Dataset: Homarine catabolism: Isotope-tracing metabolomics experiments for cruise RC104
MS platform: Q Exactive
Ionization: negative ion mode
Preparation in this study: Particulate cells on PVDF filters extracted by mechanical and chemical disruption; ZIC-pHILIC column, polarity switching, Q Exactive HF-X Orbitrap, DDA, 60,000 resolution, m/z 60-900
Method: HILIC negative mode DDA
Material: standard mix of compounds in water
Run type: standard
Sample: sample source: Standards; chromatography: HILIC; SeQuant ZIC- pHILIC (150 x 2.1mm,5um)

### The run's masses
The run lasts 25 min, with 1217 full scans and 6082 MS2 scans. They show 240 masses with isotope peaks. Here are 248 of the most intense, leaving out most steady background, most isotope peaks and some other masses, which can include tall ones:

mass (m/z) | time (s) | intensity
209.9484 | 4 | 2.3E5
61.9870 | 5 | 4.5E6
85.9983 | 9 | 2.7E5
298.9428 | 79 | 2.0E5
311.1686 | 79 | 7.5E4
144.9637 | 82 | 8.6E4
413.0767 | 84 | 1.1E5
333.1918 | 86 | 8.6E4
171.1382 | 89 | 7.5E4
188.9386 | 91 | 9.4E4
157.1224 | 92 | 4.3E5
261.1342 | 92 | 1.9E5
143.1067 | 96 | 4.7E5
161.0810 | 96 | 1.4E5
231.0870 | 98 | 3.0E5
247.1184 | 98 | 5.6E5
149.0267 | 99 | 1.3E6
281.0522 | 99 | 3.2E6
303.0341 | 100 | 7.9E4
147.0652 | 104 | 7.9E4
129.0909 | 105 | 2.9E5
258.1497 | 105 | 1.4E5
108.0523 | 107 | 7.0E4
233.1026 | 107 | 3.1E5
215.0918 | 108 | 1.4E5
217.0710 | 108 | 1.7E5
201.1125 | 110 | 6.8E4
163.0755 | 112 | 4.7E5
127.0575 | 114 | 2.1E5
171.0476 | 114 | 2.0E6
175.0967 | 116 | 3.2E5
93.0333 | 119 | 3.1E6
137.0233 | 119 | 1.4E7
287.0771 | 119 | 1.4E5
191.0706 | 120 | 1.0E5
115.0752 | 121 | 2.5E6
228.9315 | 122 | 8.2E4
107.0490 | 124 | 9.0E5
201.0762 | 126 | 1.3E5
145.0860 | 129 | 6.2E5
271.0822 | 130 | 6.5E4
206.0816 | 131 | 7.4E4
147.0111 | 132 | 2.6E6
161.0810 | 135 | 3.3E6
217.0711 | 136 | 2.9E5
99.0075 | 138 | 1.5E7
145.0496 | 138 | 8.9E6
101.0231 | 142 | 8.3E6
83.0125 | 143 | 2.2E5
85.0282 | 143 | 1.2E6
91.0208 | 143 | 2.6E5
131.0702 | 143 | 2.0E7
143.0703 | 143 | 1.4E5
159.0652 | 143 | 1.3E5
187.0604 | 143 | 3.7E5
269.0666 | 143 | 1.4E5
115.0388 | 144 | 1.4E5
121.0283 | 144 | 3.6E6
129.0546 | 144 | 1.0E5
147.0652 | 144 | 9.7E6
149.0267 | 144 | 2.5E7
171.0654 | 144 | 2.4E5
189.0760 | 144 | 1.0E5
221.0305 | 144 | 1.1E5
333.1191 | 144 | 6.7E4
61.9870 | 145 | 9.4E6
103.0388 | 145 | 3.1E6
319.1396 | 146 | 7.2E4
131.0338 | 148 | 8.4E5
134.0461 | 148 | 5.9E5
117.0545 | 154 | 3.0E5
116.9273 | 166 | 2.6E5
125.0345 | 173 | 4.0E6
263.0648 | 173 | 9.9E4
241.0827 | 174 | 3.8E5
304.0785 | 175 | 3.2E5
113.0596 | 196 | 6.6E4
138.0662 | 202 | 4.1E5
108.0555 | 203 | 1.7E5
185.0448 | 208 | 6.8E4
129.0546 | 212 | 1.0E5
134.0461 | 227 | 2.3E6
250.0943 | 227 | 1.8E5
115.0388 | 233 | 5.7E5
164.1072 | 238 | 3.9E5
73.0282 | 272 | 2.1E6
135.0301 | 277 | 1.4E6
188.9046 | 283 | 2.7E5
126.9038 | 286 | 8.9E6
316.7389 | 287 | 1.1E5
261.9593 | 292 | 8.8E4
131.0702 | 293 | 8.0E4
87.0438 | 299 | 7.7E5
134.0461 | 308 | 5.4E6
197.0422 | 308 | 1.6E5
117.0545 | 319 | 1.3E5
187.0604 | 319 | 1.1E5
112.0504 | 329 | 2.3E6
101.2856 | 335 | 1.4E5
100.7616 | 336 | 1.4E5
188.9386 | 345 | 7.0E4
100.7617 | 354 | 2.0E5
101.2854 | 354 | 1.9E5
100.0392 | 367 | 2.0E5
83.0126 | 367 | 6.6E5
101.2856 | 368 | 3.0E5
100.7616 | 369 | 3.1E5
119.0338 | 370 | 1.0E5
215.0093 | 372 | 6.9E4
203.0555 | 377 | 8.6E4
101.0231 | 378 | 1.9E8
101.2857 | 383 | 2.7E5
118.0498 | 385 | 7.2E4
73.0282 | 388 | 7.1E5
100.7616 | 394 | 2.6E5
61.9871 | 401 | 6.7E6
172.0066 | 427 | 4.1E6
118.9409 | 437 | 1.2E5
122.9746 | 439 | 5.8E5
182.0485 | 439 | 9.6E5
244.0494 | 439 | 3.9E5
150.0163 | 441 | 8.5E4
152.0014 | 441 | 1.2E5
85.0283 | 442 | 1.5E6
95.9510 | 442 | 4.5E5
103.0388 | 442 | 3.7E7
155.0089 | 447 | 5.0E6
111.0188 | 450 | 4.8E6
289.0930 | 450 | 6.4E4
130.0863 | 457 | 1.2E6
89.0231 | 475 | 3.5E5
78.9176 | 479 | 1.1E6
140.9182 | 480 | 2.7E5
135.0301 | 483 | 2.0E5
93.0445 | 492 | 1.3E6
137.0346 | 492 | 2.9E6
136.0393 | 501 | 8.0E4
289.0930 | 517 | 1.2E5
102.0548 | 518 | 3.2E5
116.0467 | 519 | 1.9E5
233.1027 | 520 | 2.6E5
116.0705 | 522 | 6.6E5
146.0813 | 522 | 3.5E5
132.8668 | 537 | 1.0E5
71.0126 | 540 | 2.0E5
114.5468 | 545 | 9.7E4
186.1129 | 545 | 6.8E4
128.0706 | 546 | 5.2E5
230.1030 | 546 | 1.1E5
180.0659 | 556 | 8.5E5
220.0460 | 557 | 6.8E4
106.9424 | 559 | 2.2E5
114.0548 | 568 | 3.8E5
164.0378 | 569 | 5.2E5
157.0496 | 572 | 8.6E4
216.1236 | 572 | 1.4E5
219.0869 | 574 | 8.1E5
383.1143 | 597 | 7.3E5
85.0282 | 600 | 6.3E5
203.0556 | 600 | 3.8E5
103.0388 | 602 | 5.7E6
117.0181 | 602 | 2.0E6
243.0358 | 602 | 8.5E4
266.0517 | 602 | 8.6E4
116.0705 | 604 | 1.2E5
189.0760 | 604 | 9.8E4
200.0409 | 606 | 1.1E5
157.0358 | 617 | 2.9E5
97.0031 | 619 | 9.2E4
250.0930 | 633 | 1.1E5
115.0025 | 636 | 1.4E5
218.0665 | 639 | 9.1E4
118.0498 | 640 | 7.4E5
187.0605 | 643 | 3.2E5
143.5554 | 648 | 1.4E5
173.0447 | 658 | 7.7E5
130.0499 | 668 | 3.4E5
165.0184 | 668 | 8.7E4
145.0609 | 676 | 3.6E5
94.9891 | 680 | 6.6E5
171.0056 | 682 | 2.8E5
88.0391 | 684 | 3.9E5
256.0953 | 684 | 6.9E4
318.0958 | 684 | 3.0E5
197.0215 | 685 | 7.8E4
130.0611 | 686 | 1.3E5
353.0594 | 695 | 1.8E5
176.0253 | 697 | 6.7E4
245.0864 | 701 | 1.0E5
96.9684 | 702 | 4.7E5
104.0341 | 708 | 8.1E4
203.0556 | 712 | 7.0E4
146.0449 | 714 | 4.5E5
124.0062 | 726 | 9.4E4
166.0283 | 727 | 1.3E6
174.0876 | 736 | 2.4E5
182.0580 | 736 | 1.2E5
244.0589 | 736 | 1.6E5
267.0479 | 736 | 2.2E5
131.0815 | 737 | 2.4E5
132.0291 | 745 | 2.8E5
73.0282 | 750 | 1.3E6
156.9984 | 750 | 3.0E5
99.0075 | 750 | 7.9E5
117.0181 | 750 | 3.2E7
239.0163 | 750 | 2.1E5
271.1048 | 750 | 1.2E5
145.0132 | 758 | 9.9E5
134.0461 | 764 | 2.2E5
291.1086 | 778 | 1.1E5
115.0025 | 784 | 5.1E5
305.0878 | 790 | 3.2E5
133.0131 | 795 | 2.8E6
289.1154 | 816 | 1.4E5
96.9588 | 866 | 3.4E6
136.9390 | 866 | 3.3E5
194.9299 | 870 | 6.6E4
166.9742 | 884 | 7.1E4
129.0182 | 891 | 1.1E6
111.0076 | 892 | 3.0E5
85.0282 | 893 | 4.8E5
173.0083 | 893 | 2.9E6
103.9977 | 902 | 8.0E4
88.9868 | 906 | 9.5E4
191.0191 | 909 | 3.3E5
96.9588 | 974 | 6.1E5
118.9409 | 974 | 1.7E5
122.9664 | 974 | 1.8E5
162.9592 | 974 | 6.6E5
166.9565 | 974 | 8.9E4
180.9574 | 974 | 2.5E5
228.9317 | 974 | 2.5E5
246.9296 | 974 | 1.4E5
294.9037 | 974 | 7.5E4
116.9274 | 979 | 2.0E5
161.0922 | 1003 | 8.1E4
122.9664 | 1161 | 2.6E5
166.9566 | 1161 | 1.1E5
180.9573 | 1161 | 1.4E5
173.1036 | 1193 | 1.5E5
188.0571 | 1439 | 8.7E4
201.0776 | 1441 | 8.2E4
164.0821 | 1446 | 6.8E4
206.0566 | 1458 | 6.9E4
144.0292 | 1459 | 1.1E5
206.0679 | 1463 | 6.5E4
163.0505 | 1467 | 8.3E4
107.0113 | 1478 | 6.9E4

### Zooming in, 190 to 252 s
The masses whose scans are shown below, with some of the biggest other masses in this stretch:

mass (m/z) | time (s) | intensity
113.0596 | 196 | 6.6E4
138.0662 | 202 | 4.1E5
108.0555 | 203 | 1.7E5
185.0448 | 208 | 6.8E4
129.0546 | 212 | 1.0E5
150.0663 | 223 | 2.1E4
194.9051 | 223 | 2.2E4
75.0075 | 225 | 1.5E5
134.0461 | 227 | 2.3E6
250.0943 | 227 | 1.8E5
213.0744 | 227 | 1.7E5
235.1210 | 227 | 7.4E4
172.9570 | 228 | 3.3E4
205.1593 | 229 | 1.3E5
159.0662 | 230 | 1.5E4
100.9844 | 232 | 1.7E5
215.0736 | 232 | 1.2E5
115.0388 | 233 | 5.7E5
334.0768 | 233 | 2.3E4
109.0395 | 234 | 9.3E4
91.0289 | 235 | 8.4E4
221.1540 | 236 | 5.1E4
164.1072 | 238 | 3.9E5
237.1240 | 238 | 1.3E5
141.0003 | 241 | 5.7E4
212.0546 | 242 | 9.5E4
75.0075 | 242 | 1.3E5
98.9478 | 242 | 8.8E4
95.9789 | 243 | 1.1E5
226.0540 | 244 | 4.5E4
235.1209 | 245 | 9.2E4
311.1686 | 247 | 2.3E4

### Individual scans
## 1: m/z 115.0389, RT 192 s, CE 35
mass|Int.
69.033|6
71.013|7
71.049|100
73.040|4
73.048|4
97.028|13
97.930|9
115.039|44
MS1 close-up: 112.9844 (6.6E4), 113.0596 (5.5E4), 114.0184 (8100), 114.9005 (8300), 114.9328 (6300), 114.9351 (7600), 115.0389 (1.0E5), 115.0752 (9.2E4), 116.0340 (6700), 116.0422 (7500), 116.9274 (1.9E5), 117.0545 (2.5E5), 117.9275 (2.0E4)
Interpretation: Best ion formula, uncertain: C5H7O3-. Confidence 0.90. The spectrum may be mixed.
Annotated peaks:
69.033: C4H5O-
71.013: C3H3O2-
71.049: C4H7O-
97.028: C5H5O2-
115.039: C5H7O3- (precursor)

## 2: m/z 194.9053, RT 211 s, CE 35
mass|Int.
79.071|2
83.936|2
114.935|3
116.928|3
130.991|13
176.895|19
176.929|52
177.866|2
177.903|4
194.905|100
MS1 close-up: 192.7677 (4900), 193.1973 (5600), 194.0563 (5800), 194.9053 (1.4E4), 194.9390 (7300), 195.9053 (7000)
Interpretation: Likely inorganic or metal-containing ion. Confidence 0.80.

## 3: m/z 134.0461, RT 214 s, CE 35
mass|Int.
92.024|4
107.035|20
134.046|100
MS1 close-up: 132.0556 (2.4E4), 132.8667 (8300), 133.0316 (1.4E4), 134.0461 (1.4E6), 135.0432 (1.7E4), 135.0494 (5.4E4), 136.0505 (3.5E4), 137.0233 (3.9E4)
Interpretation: [M-H]- of C5H5N5, probably Adenine, Nc1nc[nH]c2ncnc1-2. This scan alone may not settle the call. Confidence 0.87.
Annotated peaks:
92.024: C4H2N3-
107.035: C4H3N4-
134.046: C5H4N5- (precursor)
Candidates for C5H5N5 [M-H]-, with the chance of each:
0.87 Adenine, Nc1nc[nH]c2ncnc1-2
0.13 not listed

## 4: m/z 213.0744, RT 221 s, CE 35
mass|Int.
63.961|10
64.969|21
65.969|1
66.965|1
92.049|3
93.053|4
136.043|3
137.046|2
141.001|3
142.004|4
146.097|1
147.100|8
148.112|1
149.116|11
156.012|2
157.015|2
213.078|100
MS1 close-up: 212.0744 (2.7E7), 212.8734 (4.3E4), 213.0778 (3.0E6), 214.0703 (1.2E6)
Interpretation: No confident formula. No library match. The spectrum may be mixed.

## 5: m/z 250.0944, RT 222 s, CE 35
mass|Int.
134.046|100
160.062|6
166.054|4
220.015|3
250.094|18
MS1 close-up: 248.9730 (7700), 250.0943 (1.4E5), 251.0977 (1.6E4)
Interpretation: Likely formula C10H13N5O3 ([M-H]-, ion C10H12N5O3-). Confidence 0.84.
Annotated peaks:
134.046: C5H4N5-
160.062: C7H6N5-
250.094: C10H12N5O3- (precursor)

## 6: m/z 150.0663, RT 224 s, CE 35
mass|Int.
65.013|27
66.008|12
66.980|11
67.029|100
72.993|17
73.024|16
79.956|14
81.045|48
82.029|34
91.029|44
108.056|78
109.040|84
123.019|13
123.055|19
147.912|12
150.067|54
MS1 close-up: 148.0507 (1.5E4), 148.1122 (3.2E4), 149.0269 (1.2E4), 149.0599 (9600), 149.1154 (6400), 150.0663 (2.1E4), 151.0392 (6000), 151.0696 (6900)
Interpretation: Neutral losses: HCN to 123.055, C2H2O to 108.056. By mass alone: 67.029 C3H3N2-. No confident formula. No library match.

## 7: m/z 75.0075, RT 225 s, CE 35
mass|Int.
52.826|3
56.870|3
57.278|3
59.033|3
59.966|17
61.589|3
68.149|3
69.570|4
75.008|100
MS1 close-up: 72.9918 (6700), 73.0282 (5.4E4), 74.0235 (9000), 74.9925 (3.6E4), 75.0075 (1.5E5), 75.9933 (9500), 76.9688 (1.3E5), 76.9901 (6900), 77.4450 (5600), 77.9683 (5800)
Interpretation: Likely inorganic or metal-containing ion. This scan alone may not settle the call. Confidence 0.78.

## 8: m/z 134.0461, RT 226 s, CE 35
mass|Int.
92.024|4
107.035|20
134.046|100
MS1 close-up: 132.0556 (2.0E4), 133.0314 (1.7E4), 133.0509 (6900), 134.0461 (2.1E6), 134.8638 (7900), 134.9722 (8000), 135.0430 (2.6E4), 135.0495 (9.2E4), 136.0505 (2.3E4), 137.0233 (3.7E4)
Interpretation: [M-H]- of C5H5N5, probably Adenine, Nc1nc[nH]c2ncnc1-2. This scan alone may not settle the call. Confidence 0.87.
Annotated peaks:
92.024: C4H2N3-
107.035: C4H3N4-
134.046: C5H4N5- (precursor)
Candidates for C5H5N5 [M-H]-, with the chance of each:
0.87 Adenine, Nc1nc[nH]c2ncnc1-2
0.13 not listed

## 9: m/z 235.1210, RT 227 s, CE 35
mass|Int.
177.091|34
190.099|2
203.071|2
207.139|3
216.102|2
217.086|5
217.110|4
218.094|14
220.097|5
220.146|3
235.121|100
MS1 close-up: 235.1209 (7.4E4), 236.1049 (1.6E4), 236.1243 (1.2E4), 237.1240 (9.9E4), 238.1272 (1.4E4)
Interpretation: Formula candidates: C10H20ClN2O2-, score 0.28. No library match.

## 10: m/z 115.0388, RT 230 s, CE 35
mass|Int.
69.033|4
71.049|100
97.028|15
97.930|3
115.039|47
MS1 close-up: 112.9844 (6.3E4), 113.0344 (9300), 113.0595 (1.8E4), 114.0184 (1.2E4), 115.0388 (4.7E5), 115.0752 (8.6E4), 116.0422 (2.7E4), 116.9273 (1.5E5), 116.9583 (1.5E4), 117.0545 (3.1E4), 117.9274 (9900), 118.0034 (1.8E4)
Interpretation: Composition C5H7O3-; not identified further. Confidence 1.00.
Annotated peaks:
71.049: C4H7O-
97.028: C5H5O2-
115.039: C5H7O3- (precursor)

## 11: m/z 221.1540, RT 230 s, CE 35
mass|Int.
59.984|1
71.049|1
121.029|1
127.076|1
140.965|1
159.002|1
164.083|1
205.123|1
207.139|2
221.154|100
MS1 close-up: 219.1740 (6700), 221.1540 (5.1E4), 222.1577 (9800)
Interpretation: Best ion formula, uncertain: C14H21O2-. This scan alone may not settle the call. Confidence 0.83.
Annotated peaks:
71.049: C4H7O-
121.029: C7H5O2-
127.076: C7H11O2-
205.123: C13H17O2-
207.139: C13H19O2-
221.154: C14H21O2- (precursor)

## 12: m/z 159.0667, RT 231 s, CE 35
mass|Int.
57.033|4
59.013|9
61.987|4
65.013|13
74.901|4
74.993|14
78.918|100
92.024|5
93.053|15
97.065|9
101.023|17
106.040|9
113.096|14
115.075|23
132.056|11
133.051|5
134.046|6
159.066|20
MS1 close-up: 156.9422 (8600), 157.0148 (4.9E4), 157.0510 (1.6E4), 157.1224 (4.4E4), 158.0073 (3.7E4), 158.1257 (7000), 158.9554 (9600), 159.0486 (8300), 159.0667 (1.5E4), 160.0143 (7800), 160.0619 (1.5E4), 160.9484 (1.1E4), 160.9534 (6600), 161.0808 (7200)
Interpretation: Best ion formula, uncertain: C8H7N4-. This scan alone may not settle the call. Much of the strong signal is not assigned to this ion. The spectrum may be mixed.

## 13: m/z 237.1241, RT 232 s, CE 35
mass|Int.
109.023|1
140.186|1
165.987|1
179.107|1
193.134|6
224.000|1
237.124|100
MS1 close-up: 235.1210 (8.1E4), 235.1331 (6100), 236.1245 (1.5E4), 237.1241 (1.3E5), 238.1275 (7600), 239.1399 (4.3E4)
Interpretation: Composition C12H17N2O3-; not identified further. This scan alone may not settle the call. Confidence 0.97.
Annotated peaks:
179.107: C11H15O2-
193.134: C11H17N2O-
237.124: C12H17N2O3- (precursor)

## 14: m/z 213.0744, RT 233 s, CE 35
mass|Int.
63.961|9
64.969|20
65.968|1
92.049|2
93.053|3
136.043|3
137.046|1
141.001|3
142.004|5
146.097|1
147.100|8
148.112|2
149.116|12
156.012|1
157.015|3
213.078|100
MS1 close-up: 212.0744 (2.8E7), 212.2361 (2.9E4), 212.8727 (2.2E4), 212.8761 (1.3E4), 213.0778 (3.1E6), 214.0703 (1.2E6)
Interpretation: No confident formula. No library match. The spectrum may be mixed.

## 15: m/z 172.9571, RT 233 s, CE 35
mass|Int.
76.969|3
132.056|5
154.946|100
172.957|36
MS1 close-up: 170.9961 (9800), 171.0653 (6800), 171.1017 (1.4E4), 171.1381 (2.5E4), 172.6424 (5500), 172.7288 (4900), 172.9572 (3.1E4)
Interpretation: Neutral losses: H2O to 154.946. Formula candidates: C5H2ClN2OS-, score 0.31. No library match.

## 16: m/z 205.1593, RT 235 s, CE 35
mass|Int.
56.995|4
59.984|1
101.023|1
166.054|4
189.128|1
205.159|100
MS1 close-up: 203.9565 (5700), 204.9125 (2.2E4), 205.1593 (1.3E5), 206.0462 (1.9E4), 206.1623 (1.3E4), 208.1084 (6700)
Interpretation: Best ion formula, uncertain: C14H21O-. Possibly formed in the source.

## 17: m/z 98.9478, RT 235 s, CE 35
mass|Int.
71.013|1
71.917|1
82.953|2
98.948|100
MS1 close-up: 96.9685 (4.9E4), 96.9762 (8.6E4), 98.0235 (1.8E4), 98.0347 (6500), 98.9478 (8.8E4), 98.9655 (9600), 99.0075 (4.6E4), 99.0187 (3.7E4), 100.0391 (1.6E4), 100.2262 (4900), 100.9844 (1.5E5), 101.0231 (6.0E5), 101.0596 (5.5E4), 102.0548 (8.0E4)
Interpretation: Likely inorganic or metal-containing ion. This scan alone may not settle the call. Confidence 0.78. The spectrum may be mixed.

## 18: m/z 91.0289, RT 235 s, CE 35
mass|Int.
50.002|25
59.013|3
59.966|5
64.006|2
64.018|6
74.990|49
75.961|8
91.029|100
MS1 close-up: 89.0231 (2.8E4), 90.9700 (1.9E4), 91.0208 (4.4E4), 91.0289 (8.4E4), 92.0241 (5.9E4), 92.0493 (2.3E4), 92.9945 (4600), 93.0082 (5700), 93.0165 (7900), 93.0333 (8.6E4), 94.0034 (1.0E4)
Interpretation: Neutral losses: HCN to 64.018. No confident formula. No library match.

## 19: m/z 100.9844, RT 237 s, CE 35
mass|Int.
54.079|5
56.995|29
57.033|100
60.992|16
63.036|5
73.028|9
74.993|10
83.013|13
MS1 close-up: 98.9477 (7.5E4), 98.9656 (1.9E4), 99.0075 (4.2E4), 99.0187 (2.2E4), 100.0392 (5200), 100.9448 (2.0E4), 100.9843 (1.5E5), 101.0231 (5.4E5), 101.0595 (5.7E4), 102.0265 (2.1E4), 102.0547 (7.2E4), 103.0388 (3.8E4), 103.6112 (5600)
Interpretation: No confident formula. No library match. The spectrum may be mixed.

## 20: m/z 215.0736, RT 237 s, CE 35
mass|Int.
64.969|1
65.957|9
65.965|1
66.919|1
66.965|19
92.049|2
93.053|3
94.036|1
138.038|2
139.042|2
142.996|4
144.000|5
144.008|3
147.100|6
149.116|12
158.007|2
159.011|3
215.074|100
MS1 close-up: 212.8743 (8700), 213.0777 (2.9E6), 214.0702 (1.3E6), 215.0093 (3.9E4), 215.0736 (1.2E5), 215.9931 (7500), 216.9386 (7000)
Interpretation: Neutral losses: C4H8 to 159.011. No confident formula. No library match.

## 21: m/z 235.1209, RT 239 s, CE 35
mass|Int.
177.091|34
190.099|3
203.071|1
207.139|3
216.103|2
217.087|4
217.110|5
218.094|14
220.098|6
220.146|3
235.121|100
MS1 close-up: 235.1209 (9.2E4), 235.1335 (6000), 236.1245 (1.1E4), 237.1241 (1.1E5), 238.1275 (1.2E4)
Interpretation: Formula candidates: C10H20ClN2O2-, score 0.21. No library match.

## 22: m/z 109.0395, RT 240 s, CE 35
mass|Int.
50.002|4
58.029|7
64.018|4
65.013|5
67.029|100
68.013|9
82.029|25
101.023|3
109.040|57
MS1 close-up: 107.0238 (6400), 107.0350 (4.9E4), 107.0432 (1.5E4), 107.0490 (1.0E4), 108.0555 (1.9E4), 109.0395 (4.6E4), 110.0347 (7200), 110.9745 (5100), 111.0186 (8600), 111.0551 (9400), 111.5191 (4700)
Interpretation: Neutral losses: HCN to 82.029, C2H2O to 67.029. By mass alone: 68.013 C3H2NO-, 67.029 C3H3N2-. No confident formula. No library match.

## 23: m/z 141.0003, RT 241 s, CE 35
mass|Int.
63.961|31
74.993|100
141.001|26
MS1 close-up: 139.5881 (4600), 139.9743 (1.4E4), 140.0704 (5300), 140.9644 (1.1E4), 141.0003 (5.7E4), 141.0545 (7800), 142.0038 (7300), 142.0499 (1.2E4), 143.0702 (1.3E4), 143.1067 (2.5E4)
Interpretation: Likely inorganic or metal-containing ion. This scan alone may not settle the call. Confidence 0.78.

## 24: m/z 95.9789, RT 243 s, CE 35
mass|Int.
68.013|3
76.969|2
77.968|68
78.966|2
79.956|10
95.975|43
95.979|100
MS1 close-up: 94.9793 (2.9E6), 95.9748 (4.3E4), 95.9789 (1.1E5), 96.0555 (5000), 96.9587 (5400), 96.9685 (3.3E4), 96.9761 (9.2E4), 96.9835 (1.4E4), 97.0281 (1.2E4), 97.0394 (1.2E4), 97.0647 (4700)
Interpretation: Likely inorganic or metal-containing ion. Confidence 0.80.

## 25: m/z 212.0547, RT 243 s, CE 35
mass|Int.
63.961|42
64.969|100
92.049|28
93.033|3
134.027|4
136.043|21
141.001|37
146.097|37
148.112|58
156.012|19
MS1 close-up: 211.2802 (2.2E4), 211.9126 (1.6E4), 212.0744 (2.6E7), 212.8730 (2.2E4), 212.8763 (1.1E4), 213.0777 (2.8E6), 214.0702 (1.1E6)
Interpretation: No confident formula. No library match. The spectrum may be mixed.

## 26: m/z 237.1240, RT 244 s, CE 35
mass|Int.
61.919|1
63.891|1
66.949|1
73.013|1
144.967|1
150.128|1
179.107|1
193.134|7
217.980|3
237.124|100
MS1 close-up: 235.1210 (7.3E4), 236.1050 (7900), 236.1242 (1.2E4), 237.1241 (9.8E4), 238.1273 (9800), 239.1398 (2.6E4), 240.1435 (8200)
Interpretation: Best ion formula, uncertain: C12H17N2O3-. This scan alone may not settle the call. Confidence 0.87.
Annotated peaks:
150.128: C10H16N-
179.107: C11H15O2-
193.134: C11H17N2O-
237.124: C12H17N2O3- (precursor)

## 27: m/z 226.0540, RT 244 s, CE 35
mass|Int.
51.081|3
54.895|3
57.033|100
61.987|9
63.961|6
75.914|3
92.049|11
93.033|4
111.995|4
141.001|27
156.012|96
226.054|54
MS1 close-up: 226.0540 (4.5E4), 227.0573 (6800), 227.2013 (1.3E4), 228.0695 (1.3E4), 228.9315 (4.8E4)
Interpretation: [M-H]- of C10H13NO3S; best candidate, uncertain: N-(3-oxobutyl)benzenesulfonamide, CC(=O)CCNS(=O)(=O)c1ccccc1. Confidence 0.54. Likely class: Benzene and substituted derivatives.
Annotated peaks:
57.033: C3H5O-
92.049: C6H6N-
141.001: C6H5O2S-
156.012: C6H6NO2S-
226.054: C10H12NO3S- (precursor)
Candidates for C10H13NO3S [M-H]-, with the chance of each:
0.54 N-(3-oxobutyl)benzenesulfonamide, CC(=O)CCNS(=O)(=O)c1ccccc1
0.03 CC(C=O)CNS(=O)(=O)c1ccccc1 (in silico)
0.43 not listed

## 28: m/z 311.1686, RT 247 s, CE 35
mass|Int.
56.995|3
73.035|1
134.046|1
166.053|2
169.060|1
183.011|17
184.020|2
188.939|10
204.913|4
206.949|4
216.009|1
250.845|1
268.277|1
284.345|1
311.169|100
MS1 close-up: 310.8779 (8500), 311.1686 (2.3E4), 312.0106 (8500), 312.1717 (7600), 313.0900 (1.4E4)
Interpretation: Likely formula C17H28O3S ([M-H]-, ion C17H27O3S-).

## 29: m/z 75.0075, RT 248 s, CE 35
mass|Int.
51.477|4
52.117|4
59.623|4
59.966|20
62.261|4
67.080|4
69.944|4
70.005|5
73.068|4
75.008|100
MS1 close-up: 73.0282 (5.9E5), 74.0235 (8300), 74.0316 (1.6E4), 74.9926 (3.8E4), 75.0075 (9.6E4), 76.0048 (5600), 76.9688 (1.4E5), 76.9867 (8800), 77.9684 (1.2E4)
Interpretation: Likely inorganic or metal-containing ion. This scan alone may not settle the call. Confidence 0.78.

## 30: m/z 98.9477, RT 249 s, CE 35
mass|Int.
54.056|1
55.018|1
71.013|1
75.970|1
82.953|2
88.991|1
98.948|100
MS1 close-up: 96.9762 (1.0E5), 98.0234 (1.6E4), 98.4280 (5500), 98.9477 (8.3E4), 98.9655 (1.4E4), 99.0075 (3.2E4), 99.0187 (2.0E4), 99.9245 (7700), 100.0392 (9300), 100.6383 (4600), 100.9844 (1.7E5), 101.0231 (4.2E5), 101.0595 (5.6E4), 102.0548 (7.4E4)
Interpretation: Likely inorganic or metal-containing ion. This scan alone may not settle the call. Confidence 0.70.

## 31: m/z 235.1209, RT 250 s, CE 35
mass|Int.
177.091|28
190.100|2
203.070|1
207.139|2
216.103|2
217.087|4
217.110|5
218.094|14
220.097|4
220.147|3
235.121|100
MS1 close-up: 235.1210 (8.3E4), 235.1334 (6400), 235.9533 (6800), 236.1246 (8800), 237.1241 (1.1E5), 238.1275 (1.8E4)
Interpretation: Formula candidates: C10H20ClN2O2-, score 0.29. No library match.

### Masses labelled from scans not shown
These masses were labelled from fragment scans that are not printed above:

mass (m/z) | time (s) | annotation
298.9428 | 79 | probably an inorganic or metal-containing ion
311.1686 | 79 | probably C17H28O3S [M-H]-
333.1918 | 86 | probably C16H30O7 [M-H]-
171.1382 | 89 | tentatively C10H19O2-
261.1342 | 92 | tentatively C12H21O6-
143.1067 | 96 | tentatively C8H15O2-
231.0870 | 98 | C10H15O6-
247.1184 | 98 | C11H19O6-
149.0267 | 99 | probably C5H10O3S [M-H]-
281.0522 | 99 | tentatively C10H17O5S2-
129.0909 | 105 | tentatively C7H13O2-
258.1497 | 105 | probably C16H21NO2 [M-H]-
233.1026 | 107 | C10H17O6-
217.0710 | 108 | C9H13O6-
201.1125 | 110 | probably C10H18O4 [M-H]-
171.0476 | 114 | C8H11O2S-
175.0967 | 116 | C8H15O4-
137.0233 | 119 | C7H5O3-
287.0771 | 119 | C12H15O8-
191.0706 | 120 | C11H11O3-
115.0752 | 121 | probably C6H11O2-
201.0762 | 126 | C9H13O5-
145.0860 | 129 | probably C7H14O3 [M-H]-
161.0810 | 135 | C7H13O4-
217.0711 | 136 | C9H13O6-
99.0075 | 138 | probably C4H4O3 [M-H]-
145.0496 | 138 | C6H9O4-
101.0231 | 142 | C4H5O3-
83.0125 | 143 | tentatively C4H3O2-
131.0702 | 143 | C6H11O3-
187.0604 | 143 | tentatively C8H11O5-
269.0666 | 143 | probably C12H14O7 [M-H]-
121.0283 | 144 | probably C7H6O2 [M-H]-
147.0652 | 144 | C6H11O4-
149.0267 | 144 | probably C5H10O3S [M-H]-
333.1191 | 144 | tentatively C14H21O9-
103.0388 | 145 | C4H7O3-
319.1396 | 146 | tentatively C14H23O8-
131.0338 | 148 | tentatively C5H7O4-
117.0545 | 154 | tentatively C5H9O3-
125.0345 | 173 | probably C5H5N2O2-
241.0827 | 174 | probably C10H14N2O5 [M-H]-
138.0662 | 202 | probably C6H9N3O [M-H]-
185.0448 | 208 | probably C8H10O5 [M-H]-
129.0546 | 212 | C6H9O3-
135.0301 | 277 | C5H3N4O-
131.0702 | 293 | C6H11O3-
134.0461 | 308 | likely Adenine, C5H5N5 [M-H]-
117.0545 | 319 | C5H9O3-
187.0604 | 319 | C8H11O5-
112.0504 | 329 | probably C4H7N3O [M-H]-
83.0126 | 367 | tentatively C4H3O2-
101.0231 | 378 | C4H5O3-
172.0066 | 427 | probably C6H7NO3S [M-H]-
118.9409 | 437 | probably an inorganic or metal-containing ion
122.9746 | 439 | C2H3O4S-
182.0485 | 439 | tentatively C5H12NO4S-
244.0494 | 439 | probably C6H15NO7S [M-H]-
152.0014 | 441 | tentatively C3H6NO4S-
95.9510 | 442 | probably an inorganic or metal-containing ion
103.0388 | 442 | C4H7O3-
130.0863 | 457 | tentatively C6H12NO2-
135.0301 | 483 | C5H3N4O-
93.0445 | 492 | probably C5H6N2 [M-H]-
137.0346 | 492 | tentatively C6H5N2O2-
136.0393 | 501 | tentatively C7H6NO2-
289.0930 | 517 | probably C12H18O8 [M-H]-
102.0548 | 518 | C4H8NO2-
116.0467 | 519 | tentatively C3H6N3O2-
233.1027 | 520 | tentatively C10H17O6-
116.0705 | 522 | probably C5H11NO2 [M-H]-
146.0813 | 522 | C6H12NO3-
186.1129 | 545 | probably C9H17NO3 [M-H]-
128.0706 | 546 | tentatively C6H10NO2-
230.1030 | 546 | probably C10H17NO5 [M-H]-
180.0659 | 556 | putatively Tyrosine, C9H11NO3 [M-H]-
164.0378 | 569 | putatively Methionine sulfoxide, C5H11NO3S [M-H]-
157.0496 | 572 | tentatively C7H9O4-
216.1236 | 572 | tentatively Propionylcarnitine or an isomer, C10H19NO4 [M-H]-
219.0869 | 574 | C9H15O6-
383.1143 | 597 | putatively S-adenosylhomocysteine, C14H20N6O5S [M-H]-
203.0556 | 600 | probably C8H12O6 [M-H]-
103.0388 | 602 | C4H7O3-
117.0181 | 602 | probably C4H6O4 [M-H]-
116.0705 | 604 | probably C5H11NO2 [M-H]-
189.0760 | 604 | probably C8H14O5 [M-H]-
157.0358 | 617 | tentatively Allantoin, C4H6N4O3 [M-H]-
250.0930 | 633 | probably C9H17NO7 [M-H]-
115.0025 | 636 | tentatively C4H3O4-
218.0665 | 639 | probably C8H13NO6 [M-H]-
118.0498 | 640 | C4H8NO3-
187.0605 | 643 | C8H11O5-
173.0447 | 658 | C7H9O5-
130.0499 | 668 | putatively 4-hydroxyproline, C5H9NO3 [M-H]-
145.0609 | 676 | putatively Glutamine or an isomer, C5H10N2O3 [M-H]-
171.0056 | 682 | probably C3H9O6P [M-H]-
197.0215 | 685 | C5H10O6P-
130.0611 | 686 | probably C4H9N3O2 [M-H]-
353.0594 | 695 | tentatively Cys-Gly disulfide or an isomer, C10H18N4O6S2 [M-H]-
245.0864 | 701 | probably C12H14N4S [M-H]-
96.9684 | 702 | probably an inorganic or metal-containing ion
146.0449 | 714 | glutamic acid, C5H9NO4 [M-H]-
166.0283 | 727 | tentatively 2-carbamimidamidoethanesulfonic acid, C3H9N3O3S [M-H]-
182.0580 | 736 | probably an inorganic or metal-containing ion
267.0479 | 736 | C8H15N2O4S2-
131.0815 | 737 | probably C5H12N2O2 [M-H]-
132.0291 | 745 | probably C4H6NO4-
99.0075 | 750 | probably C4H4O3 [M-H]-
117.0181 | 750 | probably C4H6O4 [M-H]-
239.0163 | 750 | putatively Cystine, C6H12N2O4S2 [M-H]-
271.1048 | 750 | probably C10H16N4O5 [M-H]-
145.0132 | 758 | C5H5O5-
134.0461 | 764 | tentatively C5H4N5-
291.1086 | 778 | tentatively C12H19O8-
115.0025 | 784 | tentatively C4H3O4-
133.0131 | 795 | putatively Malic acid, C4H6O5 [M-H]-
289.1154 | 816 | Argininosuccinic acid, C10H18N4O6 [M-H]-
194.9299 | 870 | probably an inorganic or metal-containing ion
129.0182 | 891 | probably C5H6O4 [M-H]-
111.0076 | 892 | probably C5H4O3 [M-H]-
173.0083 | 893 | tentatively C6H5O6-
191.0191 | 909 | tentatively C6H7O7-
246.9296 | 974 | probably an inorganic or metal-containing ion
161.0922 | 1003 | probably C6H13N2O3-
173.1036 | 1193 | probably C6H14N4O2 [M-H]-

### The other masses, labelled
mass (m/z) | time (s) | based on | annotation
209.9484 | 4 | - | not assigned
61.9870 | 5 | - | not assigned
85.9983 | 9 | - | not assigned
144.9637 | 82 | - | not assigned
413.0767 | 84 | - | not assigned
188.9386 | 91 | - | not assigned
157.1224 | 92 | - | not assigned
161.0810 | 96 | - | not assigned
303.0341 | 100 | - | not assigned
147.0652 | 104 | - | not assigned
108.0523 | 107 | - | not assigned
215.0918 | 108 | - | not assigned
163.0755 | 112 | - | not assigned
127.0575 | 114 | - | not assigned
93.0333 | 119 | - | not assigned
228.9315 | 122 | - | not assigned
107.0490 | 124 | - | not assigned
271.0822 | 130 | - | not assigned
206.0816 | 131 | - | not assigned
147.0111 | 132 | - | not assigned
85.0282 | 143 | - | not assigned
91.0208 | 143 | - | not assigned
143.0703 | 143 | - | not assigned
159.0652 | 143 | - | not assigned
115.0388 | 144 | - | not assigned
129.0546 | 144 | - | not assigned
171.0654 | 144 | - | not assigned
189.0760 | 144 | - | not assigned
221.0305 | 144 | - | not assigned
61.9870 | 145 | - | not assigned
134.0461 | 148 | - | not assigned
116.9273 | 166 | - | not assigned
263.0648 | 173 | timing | probably [M+Na-2H]- of the molecule that gives 241.0827 (C10H14N2O5)
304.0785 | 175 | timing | probably [M+NO3]- of the molecule that gives 241.0827 (C10H14N2O5)
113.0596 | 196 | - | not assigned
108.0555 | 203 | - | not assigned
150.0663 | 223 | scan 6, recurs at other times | not assigned (perhaps background, or a peak's tail)
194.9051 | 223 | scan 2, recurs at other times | probably an inorganic or metal-containing ion (perhaps background, or a peak's tail)
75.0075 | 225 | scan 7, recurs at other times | probably an inorganic or metal-containing ion (perhaps background, or a peak's tail)
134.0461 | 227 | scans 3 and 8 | likely Adenine, C5H5N5 [M-H]-
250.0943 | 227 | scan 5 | probably C10H13N5O3 [M-H]-
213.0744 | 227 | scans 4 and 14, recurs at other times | not assigned (perhaps background, or a peak's tail)
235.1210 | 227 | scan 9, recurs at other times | not assigned (perhaps background, or a peak's tail)
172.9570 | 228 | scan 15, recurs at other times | not assigned (perhaps background, or a peak's tail)
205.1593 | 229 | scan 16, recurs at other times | tentatively C14H21O- (perhaps background, or a peak's tail)
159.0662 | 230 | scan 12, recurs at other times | tentatively C8H7N4- (the spectrum may be mixed) (perhaps background, or a peak's tail)
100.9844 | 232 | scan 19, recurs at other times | not assigned (perhaps background, or a peak's tail)
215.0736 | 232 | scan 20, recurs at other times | not assigned (perhaps background, or a peak's tail)
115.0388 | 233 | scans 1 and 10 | tentatively C5H7O3- (the spectrum may be mixed)
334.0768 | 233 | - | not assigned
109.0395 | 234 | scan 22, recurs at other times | not assigned (perhaps background, or a peak's tail)
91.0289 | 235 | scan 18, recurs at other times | not assigned (perhaps background, or a peak's tail)
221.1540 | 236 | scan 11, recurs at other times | tentatively C14H21O2- (perhaps background, or a peak's tail)
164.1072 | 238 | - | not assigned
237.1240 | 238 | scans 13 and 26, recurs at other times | probably C12H17N2O3- (perhaps background, or a peak's tail)
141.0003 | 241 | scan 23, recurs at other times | probably an inorganic or metal-containing ion (perhaps background, or a peak's tail)
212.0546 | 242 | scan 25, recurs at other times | not assigned (perhaps background, or a peak's tail)
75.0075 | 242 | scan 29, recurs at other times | probably an inorganic or metal-containing ion (perhaps background, or a peak's tail)
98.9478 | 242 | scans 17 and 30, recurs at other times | probably an inorganic or metal-containing ion (perhaps background, or a peak's tail)
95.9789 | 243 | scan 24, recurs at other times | probably an inorganic or metal-containing ion (perhaps background, or a peak's tail)
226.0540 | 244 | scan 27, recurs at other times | tentatively N-(3-oxobutyl)benzenesulfonamide, C10H13NO3S [M-H]- (perhaps background, or a peak's tail)
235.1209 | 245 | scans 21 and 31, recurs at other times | not assigned (perhaps background, or a peak's tail)
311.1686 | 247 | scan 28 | probably C17H28O3S [M-H]-
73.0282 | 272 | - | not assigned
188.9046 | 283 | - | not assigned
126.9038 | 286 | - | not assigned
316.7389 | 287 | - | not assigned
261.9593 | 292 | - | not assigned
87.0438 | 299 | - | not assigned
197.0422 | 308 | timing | probably [M+NO3]- of the molecule that gives 134.0461 (likely Adenine)
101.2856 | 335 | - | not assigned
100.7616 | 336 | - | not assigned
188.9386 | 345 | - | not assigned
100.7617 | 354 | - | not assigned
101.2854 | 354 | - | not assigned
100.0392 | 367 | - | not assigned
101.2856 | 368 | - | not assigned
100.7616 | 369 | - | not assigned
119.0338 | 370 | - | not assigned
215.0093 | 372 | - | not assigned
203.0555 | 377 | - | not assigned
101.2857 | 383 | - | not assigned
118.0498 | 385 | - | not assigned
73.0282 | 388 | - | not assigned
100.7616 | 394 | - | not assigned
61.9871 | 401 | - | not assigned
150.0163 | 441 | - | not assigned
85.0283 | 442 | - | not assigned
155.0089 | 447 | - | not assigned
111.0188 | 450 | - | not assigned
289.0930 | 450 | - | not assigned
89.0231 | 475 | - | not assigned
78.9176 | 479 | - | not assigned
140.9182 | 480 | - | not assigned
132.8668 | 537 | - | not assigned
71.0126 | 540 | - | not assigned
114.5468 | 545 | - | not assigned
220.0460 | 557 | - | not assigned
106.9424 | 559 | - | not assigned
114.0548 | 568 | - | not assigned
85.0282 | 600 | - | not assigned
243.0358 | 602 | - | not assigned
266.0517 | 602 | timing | probably [M+NO3]- of the molecule that gives 203.0556 (C8H12O6)
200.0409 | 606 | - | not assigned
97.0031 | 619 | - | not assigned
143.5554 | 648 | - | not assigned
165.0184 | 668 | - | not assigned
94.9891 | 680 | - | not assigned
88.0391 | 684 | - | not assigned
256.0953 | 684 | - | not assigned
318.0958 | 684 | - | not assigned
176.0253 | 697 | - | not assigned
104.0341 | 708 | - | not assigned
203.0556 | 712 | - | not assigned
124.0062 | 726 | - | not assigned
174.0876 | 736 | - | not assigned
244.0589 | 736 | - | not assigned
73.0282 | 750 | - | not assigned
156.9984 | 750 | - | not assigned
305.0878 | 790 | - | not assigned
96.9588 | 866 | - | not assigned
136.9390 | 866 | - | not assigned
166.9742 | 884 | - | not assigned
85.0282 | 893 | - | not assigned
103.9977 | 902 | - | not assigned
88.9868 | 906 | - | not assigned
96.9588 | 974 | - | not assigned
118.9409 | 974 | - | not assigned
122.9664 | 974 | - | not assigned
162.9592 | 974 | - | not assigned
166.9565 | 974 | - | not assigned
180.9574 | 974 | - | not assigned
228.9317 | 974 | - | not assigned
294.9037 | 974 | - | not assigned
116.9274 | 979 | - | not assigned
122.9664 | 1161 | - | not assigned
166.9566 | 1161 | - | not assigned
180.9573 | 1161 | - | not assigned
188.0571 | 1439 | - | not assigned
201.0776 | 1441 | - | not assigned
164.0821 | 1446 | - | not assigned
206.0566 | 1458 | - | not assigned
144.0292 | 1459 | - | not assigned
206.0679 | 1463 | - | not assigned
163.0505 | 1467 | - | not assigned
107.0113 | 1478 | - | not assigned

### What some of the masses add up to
- At 174 s, 3 masses probably come from one molecule, C10H14N2O5: 241.0827 [M-H]-, 304.0785 [M+NO3]- and 263.0648 [M+Na-2H]-.
- At 308 s, 2 masses probably come from one molecule, likely Adenine (C5H5N5): 134.0461 [M-H]- and 197.0422 [M+NO3]-.
- At 600 s, 2 masses probably come from one molecule, C8H12O6: 203.0556 [M-H]- and 266.0517 [M+NO3]-.